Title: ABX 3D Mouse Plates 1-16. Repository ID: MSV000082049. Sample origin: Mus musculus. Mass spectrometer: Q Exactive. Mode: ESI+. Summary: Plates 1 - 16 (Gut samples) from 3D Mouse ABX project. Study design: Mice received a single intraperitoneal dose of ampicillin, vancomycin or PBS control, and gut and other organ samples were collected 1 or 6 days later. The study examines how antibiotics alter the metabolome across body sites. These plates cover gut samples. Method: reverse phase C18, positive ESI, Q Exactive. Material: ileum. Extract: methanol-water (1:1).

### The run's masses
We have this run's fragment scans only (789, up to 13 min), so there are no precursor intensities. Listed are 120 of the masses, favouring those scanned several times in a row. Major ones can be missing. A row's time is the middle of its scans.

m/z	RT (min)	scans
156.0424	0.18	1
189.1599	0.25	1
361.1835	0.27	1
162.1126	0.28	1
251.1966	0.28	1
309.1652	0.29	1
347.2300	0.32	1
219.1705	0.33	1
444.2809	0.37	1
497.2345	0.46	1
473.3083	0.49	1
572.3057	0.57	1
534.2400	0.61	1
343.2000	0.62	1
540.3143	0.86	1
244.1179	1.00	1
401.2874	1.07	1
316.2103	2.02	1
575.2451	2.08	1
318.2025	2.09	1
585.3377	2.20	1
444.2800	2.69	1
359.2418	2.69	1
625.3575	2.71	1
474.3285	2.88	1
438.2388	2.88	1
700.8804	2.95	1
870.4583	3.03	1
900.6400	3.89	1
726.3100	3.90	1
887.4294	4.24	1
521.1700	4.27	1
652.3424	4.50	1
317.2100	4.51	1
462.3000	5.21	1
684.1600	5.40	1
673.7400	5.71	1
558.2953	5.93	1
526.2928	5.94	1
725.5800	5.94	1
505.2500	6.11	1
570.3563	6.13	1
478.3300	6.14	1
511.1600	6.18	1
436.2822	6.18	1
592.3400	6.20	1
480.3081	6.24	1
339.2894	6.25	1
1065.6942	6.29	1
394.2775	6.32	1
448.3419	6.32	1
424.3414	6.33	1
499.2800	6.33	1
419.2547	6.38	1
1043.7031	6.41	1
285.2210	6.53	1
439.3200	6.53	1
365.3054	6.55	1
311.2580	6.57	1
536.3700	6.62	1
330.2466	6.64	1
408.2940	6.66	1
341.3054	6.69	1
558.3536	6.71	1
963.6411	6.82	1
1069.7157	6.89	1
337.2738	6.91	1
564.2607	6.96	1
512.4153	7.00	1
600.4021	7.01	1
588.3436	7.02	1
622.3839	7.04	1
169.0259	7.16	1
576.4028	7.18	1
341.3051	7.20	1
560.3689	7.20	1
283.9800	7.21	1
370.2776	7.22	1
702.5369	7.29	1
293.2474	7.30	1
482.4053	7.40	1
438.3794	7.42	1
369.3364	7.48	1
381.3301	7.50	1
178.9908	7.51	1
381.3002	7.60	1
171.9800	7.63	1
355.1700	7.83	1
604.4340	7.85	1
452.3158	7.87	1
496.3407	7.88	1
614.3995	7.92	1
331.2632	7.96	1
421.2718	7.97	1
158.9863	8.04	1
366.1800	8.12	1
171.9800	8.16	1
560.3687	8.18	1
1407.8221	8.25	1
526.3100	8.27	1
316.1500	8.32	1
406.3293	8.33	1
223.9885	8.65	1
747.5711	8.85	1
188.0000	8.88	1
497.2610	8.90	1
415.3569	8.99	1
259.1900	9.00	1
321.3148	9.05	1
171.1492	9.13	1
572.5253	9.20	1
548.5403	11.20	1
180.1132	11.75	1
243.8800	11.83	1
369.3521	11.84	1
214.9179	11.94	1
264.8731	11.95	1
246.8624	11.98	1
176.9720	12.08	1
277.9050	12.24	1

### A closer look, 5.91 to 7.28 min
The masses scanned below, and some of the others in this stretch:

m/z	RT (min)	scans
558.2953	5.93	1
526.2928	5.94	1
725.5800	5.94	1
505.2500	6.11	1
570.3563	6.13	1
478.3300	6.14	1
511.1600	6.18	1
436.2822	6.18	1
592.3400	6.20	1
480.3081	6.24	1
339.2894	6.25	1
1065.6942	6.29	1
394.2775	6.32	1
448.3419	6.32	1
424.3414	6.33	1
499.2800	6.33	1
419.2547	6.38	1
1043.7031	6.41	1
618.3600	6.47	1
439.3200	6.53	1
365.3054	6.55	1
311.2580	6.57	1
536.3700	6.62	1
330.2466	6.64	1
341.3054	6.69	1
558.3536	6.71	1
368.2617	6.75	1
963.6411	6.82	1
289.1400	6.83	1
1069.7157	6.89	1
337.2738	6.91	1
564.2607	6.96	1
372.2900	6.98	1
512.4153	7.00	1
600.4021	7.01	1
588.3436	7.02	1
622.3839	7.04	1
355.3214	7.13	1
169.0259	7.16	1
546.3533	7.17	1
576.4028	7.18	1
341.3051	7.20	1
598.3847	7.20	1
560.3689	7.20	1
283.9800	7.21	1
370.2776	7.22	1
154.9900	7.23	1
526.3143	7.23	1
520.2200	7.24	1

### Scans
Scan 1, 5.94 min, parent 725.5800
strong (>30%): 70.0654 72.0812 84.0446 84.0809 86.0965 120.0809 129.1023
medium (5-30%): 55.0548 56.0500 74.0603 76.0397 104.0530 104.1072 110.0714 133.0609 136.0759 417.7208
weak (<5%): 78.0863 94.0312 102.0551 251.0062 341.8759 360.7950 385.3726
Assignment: By mass alone: 120.0809 C8H10N+, 86.0965 C5H12N+, 84.0809 C5H10N+, 72.0812 C4H10N+, 70.0654 C4H8N+.

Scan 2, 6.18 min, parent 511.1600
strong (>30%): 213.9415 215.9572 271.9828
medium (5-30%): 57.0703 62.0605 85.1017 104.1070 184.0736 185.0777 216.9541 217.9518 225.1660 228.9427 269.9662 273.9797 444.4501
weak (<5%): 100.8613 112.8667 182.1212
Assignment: By mass alone: 104.1070 C5H14NO+, 85.1017 C6H13+, 62.0605 C2H8NO+, 57.0703 C4H9+.

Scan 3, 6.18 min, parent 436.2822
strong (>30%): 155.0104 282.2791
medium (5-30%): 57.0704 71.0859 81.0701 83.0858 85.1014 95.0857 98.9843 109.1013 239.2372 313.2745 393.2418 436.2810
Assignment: Composition C21H43NO6P+; not identified further. Confidence 0.95.

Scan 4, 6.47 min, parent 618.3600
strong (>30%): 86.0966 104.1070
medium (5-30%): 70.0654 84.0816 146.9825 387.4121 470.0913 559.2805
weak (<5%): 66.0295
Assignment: By mass alone: 104.1070 C5H14NO+, 86.0966 C5H12N+, 84.0816 C5H10N+, 70.0654 C4H8N+.

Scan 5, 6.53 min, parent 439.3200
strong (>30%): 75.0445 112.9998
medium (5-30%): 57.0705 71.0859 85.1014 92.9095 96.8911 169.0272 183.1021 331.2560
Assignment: C22H48O6P+; most likely C22H47O6P as [M+H]+. No structure assigned. Confidence 0.96.
Ranked candidates for C22H47O6P [M+H]+: mLPA(O-18:0), CCCCCCCCCCCCCCCCCCOCC(O)COP(=O)(O)OC, p=59%; none of these, p=41%

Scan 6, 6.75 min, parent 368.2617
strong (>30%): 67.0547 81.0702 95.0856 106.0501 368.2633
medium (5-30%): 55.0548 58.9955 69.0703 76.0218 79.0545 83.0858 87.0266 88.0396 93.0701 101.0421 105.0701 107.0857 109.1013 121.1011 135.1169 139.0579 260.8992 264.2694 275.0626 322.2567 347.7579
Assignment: C21H38NO2S+; most likely C21H37NO2S as [M+H]+. No structure assigned. Confidence 0.78.
Ranked candidates for C21H37NO2S [M+H]+: CCCCCC=CCC=CCCCCCCCC1NC(C(=O)O)CS1 (in silico), p=22%; none of these, p=78%

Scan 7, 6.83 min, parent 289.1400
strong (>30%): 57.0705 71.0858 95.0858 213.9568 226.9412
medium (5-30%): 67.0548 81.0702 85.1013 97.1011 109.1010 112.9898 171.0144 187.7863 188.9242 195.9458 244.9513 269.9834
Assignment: By mass alone: 109.1010 C8H13+, 95.0858 C7H11+, 81.0702 C6H9+, 71.0858 C5H11+, 57.0705 C4H9+.

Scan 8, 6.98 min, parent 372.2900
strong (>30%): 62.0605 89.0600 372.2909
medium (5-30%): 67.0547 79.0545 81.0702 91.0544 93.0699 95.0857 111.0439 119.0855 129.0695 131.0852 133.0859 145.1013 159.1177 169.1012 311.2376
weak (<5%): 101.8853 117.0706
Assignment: Fragment formulas: 311.2376 C22H31O+, 119.0855 C9H11+, 95.0857 C7H11+, 93.0699 C7H9+, 79.0545 C6H7+, 62.0605 C2H8NO+. N-acylethanolamine; NAE 22:6; C24H37NO2; [M+H]+. The chain is known only by its carbons and double bonds.

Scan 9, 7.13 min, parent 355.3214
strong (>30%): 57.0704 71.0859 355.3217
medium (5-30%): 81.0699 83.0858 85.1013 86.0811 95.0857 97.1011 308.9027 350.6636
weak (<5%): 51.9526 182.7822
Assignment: C22H43O3+; most likely C22H44O4 as [M+H-H2O]+. No structure assigned. Confidence 0.72.

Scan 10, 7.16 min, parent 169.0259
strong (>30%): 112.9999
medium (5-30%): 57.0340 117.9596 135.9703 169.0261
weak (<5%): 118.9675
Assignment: C4H10O5P+; most likely C4H9O5P as [M+H]+. No structure assigned. This scan alone may not settle the call. Confidence 0.84.
Ranked candidates for C4H9O5P [M+H]+: methyl oxiran-2-ylmethyl hydrogen phosphate, COP(=O)(O)OCC1CO1, p=12%; COP1(=O)OCC(O)CO1, p=3%; none of these, p=85%

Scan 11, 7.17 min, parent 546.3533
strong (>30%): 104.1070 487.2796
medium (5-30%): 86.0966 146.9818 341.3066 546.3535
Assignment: Precursor loses C3H9N to 487.2796. Assigned ions: 487.2796 C23H45NaO7P+, 146.9818 C2H5NaO4P+, 104.1070 C5H14NO+, 86.0966 C5H12N+. C26H54NNaO7P+; most likely C26H54NO7P as [M+Na]+. No structure assigned. Confidence 0.98. Likely class: Glycerophospholipids.

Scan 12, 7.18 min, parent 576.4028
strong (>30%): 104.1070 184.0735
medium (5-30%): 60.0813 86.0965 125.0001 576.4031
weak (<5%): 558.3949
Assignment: Peaks explained: 558.3949 C30H57NO6P+, 184.0735 C5H15NO4P+, 125.0001 C2H6O4P+, 104.1070 C5H14NO+, 86.0965 C5H12N+, 60.0813 C3H10N+. Lipid: LPC 22:2 (C30H58NO7P, [M+H]+).

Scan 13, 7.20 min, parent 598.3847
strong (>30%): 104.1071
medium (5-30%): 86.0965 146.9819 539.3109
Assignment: Elutes with scan 12, and the two masses fit one molecule, C30H58NO7P, as [M+H]+ there and [M+Na]+ here. Precursor loses C3H9N to 539.3109. Likely the lipid PC O-22:2 (C30H58NO7P, [M+Na]+). Confidence 0.87.

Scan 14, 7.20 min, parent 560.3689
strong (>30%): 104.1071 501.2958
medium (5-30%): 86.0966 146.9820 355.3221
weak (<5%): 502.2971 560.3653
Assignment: Precursor loses C3H9N to 501.2958. Tentatively the lipid LPC 19:0 (C27H56NO7P, [M+Na]+). Confidence 0.50.

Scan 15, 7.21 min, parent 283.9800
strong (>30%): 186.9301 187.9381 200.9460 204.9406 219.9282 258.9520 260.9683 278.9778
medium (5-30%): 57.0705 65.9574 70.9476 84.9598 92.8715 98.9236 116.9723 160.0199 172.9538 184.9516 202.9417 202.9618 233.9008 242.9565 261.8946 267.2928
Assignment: Reads as inorganic or metal-containing ion. Confidence 0.65.

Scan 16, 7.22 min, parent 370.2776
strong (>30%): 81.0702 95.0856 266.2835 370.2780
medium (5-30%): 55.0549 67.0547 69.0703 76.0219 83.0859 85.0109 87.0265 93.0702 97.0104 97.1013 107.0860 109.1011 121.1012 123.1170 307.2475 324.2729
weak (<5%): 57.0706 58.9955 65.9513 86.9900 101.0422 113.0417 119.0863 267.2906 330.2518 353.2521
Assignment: Precursor loses CH2O2 to 324.2729. Best ion formula, uncertain: C21H40NO2S+. Confidence 0.66.
Ranked candidates for C21H39NO2S [M+H]+: CCCCCCCCC=CCCCCCCCC1NC(C(=O)O)CS1 (in silico), p=16%; none of these, p=84%

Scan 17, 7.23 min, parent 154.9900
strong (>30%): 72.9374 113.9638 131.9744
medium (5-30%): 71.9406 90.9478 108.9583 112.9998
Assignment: Reads as inorganic or metal-containing ion. Confidence 0.80.

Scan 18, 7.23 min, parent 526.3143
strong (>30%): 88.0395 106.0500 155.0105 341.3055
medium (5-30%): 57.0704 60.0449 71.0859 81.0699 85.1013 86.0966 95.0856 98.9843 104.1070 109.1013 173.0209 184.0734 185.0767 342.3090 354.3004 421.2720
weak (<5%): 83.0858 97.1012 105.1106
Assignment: Fragment formulas: 341.3055 C21H41O3+, 88.0395 C3H6NO2+. Tentatively the lipid LPS 18:0 (C24H48NO9P, [M+H]+). Confidence 0.92.

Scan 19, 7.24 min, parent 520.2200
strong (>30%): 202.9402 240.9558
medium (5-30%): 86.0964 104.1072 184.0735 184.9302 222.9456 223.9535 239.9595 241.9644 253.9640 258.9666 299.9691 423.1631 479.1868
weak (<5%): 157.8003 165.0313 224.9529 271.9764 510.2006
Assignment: By mass alone: 104.1072 C5H14NO+, 86.0964 C5H12N+.

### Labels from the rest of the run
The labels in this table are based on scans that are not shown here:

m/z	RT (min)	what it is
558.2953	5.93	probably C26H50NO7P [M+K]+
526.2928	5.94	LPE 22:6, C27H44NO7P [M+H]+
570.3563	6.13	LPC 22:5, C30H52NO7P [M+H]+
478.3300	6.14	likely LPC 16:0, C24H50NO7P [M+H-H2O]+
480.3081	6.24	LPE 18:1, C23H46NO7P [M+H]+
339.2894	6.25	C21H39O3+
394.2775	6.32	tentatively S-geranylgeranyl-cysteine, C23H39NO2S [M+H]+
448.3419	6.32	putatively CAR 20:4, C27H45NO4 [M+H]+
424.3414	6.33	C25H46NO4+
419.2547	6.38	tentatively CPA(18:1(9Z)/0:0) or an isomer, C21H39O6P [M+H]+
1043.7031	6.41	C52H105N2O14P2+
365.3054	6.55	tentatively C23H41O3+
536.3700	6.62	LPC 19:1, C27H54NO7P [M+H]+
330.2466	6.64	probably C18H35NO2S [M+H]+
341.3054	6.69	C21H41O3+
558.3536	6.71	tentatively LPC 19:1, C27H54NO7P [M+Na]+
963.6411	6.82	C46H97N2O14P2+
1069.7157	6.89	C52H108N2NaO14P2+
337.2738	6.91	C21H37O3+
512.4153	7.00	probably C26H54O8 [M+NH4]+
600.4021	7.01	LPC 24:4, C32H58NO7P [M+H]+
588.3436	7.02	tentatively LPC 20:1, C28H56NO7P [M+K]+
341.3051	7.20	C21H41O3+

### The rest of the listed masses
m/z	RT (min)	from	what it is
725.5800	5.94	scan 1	unknown
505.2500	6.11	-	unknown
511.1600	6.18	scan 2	unknown
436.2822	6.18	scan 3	C21H43NO6P+
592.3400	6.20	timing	probably [M+Na]+ of the molecule that gives 570.3563 (LPC 22:5)
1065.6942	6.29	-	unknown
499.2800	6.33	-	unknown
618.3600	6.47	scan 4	unknown
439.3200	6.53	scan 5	probably C22H47O6P [M+H]+
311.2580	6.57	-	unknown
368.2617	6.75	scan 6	probably C21H37NO2S [M+H]+
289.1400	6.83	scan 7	unknown
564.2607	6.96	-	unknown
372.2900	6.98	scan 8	NAE 22:6, C24H37NO2 [M+H]+
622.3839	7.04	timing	probably [M+Na]+ of the molecule that gives 600.4021 (LPC 24:4)
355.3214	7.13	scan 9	probably C22H44O4 [M+H-H2O]+
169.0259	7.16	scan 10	probably C4H9O5P [M+H]+
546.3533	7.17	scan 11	probably C26H54NO7P [M+Na]+
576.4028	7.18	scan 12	LPC 22:2, C30H58NO7P [M+H]+
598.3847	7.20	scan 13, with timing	probably [M+Na]+ of the molecule that gives 576.4028 (LPC 22:2)
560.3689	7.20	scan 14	tentatively LPC 19:0, C27H56NO7P [M+Na]+
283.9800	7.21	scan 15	probably an inorganic or metal-containing ion
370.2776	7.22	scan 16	tentatively C21H40NO2S+
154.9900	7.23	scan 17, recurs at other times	probably an inorganic or metal-containing ion (perhaps background, or a peak's tail)
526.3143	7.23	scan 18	tentatively LPS 18:0, C24H48NO9P [M+H]+
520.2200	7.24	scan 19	unknown

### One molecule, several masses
- At 6.13 min, 2 masses probably come from one molecule, LPC 22:5 (C30H52NO7P): 570.3563 [M+H]+ and 592.3400 [M+Na]+.
- At 7.01 min, 2 masses probably come from one molecule, LPC 24:4 (C32H58NO7P): 600.4021 [M+H]+ and 622.3839 [M+Na]+.
- At 7.18 min, 2 masses probably come from one molecule, LPC 22:2 (C30H58NO7P): 576.4028 [M+H]+ and 598.3847 [M+Na]+.